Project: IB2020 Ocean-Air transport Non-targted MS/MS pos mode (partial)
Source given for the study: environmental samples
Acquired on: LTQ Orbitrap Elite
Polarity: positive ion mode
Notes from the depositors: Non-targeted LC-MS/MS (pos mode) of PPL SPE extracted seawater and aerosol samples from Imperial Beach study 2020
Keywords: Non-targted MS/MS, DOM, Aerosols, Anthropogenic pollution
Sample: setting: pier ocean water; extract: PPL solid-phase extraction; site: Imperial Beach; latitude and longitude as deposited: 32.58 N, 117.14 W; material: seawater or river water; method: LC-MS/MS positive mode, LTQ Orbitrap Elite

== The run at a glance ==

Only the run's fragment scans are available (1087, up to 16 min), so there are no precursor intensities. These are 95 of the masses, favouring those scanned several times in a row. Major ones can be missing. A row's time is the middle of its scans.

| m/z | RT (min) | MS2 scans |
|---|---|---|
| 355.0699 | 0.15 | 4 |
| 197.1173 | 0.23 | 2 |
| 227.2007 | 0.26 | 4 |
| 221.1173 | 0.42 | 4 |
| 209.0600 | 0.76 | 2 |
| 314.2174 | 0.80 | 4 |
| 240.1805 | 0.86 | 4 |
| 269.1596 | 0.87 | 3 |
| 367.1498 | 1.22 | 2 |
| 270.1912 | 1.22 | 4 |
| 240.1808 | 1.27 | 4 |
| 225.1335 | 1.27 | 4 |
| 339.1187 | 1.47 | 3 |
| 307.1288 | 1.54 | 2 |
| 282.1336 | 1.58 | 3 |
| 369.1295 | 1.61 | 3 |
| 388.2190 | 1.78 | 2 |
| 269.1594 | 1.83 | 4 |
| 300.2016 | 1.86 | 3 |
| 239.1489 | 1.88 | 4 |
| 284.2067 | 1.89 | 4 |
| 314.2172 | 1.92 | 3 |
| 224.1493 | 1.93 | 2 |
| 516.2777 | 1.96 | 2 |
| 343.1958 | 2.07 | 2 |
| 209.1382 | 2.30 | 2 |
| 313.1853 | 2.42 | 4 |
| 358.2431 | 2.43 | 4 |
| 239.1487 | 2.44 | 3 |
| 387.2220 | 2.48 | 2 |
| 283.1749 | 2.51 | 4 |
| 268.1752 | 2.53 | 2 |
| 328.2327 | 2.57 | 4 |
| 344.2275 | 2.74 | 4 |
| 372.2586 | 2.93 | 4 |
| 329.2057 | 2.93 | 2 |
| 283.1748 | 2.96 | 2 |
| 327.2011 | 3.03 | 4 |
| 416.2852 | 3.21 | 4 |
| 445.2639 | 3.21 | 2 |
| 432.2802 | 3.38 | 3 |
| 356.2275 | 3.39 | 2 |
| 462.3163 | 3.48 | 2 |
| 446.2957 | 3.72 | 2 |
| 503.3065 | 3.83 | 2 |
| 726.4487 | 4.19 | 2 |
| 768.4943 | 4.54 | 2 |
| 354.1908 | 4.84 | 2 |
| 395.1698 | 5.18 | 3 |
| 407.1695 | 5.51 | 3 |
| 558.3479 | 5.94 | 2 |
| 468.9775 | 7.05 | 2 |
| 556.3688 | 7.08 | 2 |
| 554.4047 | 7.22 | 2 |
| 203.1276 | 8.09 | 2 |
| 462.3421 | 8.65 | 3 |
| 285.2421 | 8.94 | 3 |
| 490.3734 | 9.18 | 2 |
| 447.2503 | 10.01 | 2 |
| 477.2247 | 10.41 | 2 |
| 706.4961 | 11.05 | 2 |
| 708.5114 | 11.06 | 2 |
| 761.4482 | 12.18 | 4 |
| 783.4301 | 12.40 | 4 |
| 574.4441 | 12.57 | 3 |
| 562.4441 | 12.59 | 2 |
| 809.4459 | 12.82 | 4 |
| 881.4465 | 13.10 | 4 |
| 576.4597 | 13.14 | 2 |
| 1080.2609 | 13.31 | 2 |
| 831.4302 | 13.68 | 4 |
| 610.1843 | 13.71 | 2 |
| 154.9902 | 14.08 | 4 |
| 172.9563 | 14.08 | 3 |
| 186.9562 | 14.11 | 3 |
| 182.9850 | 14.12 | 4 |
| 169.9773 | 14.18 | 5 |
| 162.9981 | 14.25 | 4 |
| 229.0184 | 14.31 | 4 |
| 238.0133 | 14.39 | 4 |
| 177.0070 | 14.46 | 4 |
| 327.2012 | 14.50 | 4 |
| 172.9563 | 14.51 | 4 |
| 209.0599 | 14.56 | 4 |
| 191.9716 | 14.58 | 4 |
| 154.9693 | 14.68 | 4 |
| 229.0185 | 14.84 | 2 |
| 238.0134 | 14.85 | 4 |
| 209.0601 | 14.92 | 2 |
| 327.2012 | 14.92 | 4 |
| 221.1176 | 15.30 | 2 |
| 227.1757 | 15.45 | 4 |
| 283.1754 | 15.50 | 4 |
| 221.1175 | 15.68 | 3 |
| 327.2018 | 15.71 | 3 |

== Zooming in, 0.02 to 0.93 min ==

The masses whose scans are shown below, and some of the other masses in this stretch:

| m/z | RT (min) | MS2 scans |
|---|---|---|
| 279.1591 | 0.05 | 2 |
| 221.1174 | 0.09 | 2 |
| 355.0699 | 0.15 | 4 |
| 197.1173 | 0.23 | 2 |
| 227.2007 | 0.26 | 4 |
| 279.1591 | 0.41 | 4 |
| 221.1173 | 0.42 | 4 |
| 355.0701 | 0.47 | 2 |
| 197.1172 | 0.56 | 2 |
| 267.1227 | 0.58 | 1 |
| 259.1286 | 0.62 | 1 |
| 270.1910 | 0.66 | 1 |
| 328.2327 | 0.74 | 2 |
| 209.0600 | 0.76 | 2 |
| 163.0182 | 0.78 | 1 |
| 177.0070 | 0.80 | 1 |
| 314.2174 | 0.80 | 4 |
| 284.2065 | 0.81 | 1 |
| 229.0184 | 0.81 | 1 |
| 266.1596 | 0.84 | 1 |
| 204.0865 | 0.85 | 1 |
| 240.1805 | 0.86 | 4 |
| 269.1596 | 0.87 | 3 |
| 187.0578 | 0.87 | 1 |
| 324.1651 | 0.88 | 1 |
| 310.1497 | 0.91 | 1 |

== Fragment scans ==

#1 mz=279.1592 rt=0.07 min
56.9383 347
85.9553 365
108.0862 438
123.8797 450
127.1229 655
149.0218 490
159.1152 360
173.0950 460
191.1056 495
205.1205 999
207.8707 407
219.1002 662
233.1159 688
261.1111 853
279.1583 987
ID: Tentative composition C16H23O4+.
Peak assignments: 149.0218 C8H5O3+; 159.1152 C12H15+; 173.0950 C12H13O+; 191.1056 C12H15O2+; 205.1205 C13H17O2+; 219.1002 C13H15O3+; 233.1159 C14H17O3+; 279.1583 precursor

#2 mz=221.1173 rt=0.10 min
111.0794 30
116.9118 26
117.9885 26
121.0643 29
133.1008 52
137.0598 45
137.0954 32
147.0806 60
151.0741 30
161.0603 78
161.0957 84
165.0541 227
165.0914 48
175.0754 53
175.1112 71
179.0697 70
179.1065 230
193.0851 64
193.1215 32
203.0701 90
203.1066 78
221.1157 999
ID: Likely formula C13H16O3 ([M+H]+, ion C13H17O3+).
Peak assignments: 111.0794 C7H11O+; 121.0643 C8H9O+; 133.1008 C10H13+; 137.0598 C8H9O2+; 137.0954 C9H13O+; 147.0806 C10H11O+; 151.0741 C9H11O2+; 161.0957 C11H13O+; 165.0541 C9H9O3+; 175.0754 C11H11O2+; 175.1112 C12H15O+; 179.0697 C10H11O3+; 179.1065 C11H15O2+; 193.0851 C11H13O3+; 193.1215 C12H17O2+; 203.1066 C13H15O2+; 221.1157 precursor

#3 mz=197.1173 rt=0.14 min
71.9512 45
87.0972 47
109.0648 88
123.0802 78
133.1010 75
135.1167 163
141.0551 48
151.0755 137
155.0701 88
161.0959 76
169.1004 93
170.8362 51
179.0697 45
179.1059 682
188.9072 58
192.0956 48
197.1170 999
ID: Tentatively Loliolide, CC1(C)CC(O)CC2(C)OC(=O)C=C12 (C11H16O3, [M+H]+).
Possible structures for C11H16O3 [M+H]+ (probability): 58% Loliolide, CC1(C)CC(O)CC2(C)OC(=O)C=C12; 42% none of these
Peak assignments: 109.0648 C7H9O+; 123.0802 C8H11O+; 133.1010 C10H13+; 135.1167 C10H15+; 151.0755 C9H11O2+; 155.0701 C8H11O3+; 161.0959 C11H13O+; 179.1059 C11H15O2+; 197.1170 precursor

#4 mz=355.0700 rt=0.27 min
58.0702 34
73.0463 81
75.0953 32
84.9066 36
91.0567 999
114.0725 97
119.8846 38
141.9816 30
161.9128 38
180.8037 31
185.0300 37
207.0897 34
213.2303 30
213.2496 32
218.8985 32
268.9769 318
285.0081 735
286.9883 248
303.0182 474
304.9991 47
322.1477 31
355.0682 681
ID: Likely siloxane background ion. This scan alone may not settle the call.

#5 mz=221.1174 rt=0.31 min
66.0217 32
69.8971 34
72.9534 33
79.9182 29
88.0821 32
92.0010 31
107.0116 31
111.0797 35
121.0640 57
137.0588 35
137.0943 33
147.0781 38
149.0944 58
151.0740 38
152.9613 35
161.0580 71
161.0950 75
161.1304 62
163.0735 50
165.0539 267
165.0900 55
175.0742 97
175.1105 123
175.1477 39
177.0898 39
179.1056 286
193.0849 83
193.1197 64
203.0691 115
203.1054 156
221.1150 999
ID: Likely formula C13H16O3 ([M+H]+, ion C13H17O3+).
Peak assignments: 111.0797 C7H11O+; 121.0640 C8H9O+; 137.0588 C8H9O2+; 151.0740 C9H11O2+; 161.0950 C11H13O+; 165.0539 C9H9O3+; 165.0900 C10H13O2+; 175.0742 C11H11O2+; 175.1105 C12H15O+; 177.0898 C11H13O2+; 179.1056 C11H15O2+; 193.0849 C11H13O3+; 203.1054 C13H15O2+; 221.1150 precursor

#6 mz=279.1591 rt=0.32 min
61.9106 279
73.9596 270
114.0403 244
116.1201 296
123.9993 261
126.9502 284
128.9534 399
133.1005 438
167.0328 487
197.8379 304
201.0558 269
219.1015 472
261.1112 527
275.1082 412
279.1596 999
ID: Tentative composition C16H23O4+.

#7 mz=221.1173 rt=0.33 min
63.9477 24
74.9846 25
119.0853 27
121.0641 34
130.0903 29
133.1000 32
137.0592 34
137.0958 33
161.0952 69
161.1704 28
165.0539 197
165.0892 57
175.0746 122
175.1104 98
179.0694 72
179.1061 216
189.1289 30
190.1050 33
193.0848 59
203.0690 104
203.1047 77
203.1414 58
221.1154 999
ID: Likely formula C13H16O3 ([M+H]+, ion C13H17O3+).
Peak assignments: 119.0853 C9H11+; 121.0641 C8H9O+; 133.1000 C10H13+; 137.0592 C8H9O2+; 137.0958 C9H13O+; 161.0952 C11H13O+; 165.0539 C9H9O3+; 175.0746 C11H11O2+; 175.1104 C12H15O+; 179.0694 C10H11O3+; 179.1061 C11H15O2+; 193.0848 C11H13O3+; 221.1154 precursor

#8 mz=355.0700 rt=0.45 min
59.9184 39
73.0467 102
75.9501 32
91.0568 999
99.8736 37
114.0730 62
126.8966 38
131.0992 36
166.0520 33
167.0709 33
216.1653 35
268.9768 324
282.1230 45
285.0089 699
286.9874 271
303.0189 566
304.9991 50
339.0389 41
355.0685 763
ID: Likely siloxane background ion. This scan alone may not settle the call.

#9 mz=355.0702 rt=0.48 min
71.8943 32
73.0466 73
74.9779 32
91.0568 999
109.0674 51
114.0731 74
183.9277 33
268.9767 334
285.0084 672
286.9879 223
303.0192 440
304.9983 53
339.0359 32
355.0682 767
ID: Likely siloxane background ion.

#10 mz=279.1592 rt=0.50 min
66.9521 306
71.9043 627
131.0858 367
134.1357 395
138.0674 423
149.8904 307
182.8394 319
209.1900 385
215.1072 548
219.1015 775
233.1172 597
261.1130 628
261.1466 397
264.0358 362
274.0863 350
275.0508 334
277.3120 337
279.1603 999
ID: Tentative composition C16H23O4+.

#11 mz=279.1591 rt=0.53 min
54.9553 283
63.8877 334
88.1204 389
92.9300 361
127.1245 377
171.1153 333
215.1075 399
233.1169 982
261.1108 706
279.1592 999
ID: Likely formula C16H22O4 ([M+H]+, ion C16H23O4+).

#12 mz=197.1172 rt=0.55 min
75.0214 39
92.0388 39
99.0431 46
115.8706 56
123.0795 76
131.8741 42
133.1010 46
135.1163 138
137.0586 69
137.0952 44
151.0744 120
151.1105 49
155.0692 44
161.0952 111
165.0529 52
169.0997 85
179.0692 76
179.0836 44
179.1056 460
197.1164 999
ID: Tentatively Loliolide, CC1(C)CC(O)CC2(C)OC(=O)C=C12 (C11H16O3, [M+H]+).
Possible structures for C11H16O3 [M+H]+ (probability): 59% Loliolide, CC1(C)CC(O)CC2(C)OC(=O)C=C12; 41% none of these
Peak assignments: 99.0431 C5H7O2+; 123.0795 C8H11O+; 133.1010 C10H13+; 135.1163 C10H15+; 137.0586 C8H9O2+; 137.0952 C9H13O+; 151.0744 C9H11O2+; 151.1105 C10H15O+; 155.0692 C8H11O3+; 161.0952 C11H13O+; 179.1056 C11H15O2+; 197.1164 precursor

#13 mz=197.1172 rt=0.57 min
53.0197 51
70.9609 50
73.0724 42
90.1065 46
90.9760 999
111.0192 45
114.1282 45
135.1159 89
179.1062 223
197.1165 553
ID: The ion is C11H17O3+. This scan alone may not settle the call.

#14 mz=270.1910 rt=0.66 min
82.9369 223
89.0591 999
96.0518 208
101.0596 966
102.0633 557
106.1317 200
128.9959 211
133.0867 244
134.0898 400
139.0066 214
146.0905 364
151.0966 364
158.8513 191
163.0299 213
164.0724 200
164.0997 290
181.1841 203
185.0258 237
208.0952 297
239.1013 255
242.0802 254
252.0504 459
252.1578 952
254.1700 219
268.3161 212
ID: Unknown.

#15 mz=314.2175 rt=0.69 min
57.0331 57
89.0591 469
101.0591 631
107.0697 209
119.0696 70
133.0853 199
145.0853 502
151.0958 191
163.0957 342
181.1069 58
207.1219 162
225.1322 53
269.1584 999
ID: Likely formula C13H28O7 ([M+NH4]+, ion C13H32NO7+).
Peak assignments: 57.0331 C3H5O+; 89.0591 C4H9O2+; 101.0591 C5H9O2+; 107.0697 C4H11O3+; 119.0696 C5H11O3+; 133.0853 C6H13O3+; 145.0853 C7H13O3+; 151.0958 C6H15O4+; 163.0957 C7H15O4+; 181.1069 C7H17O5+; 225.1322 C9H21O6+; 269.1584 C11H25O7+

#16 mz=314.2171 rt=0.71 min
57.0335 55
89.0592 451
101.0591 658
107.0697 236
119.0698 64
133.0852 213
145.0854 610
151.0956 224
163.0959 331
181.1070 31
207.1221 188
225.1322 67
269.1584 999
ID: Likely formula C13H28O7 ([M+NH4]+, ion C13H32NO7+).
Peak assignments: 57.0335 C3H5O+; 89.0592 C4H9O2+; 101.0591 C5H9O2+; 107.0697 C4H11O3+; 119.0698 C5H11O3+; 133.0852 C6H13O3+; 145.0854 C7H13O3+; 151.0956 C6H15O4+; 163.0959 C7H15O4+; 225.1322 C9H21O6+; 269.1584 C11H25O7+

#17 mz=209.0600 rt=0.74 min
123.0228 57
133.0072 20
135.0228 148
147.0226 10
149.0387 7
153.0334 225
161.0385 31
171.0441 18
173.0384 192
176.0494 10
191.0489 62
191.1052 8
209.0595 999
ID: Precursor loses H2O to 191.0489, 2 H2O to 173.0384.

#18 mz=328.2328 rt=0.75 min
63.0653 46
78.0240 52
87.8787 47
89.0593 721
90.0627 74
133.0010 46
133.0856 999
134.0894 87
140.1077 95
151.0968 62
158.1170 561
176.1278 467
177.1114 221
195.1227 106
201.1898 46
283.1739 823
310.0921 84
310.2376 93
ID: Tentative composition C14H34NO7+.
Peak assignments: 89.0593 C4H9O2+; 133.0856 C6H13O3+; 151.0968 C6H15O4+; 158.1170 C8H16NO2+; 176.1278 C8H18NO3+; 177.1114 C8H17O4+; 195.1227 C8H19O5+; 283.1739 C12H27O7+

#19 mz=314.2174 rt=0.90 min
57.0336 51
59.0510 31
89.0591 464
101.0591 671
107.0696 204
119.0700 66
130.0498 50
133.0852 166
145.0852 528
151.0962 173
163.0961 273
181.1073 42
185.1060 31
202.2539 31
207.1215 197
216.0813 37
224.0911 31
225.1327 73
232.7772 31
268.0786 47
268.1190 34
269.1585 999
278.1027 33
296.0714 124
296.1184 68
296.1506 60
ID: Likely formula C13H28O7 ([M+NH4]+, ion C13H32NO7+).
Peak assignments: 57.0336 C3H5O+; 89.0591 C4H9O2+; 101.0591 C5H9O2+; 107.0696 C4H11O3+; 119.0700 C5H11O3+; 133.0852 C6H13O3+; 145.0852 C7H13O3+; 151.0962 C6H15O4+; 163.0961 C7H15O4+; 181.1073 C7H17O5+; 225.1327 C9H21O6+; 269.1585 C11H25O7+

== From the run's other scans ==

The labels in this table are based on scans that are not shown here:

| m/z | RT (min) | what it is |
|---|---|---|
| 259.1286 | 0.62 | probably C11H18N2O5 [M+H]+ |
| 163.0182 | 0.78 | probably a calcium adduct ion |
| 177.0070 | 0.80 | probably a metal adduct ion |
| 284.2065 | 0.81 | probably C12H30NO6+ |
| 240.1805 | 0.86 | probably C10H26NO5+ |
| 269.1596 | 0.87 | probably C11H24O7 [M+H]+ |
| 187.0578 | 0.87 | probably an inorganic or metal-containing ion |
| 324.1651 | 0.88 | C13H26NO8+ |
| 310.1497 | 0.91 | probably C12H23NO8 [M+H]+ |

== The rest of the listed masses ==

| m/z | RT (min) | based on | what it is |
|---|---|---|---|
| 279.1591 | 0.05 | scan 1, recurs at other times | tentatively C16H23O4+ (perhaps background, or a peak's tail) |
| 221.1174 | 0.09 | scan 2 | probably C13H16O3 [M+H]+ |
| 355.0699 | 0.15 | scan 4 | probably a siloxane background ion |
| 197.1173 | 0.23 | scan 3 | tentatively Loliolide, C11H16O3 [M+H]+ |
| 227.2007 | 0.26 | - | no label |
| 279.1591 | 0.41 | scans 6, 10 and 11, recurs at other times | probably C16H22O4 [M+H]+ (perhaps background, or a peak's tail) |
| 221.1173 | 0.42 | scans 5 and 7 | probably C13H16O3 [M+H]+ |
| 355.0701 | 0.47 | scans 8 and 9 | probably a siloxane background ion |
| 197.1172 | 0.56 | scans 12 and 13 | tentatively Loliolide, C11H16O3 [M+H]+ |
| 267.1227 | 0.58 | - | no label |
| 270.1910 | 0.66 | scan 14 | no label |
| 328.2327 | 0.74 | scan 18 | tentatively C14H34NO7+ |
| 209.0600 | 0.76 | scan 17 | no label |
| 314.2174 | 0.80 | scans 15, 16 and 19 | probably C13H28O7 [M+NH4]+ |
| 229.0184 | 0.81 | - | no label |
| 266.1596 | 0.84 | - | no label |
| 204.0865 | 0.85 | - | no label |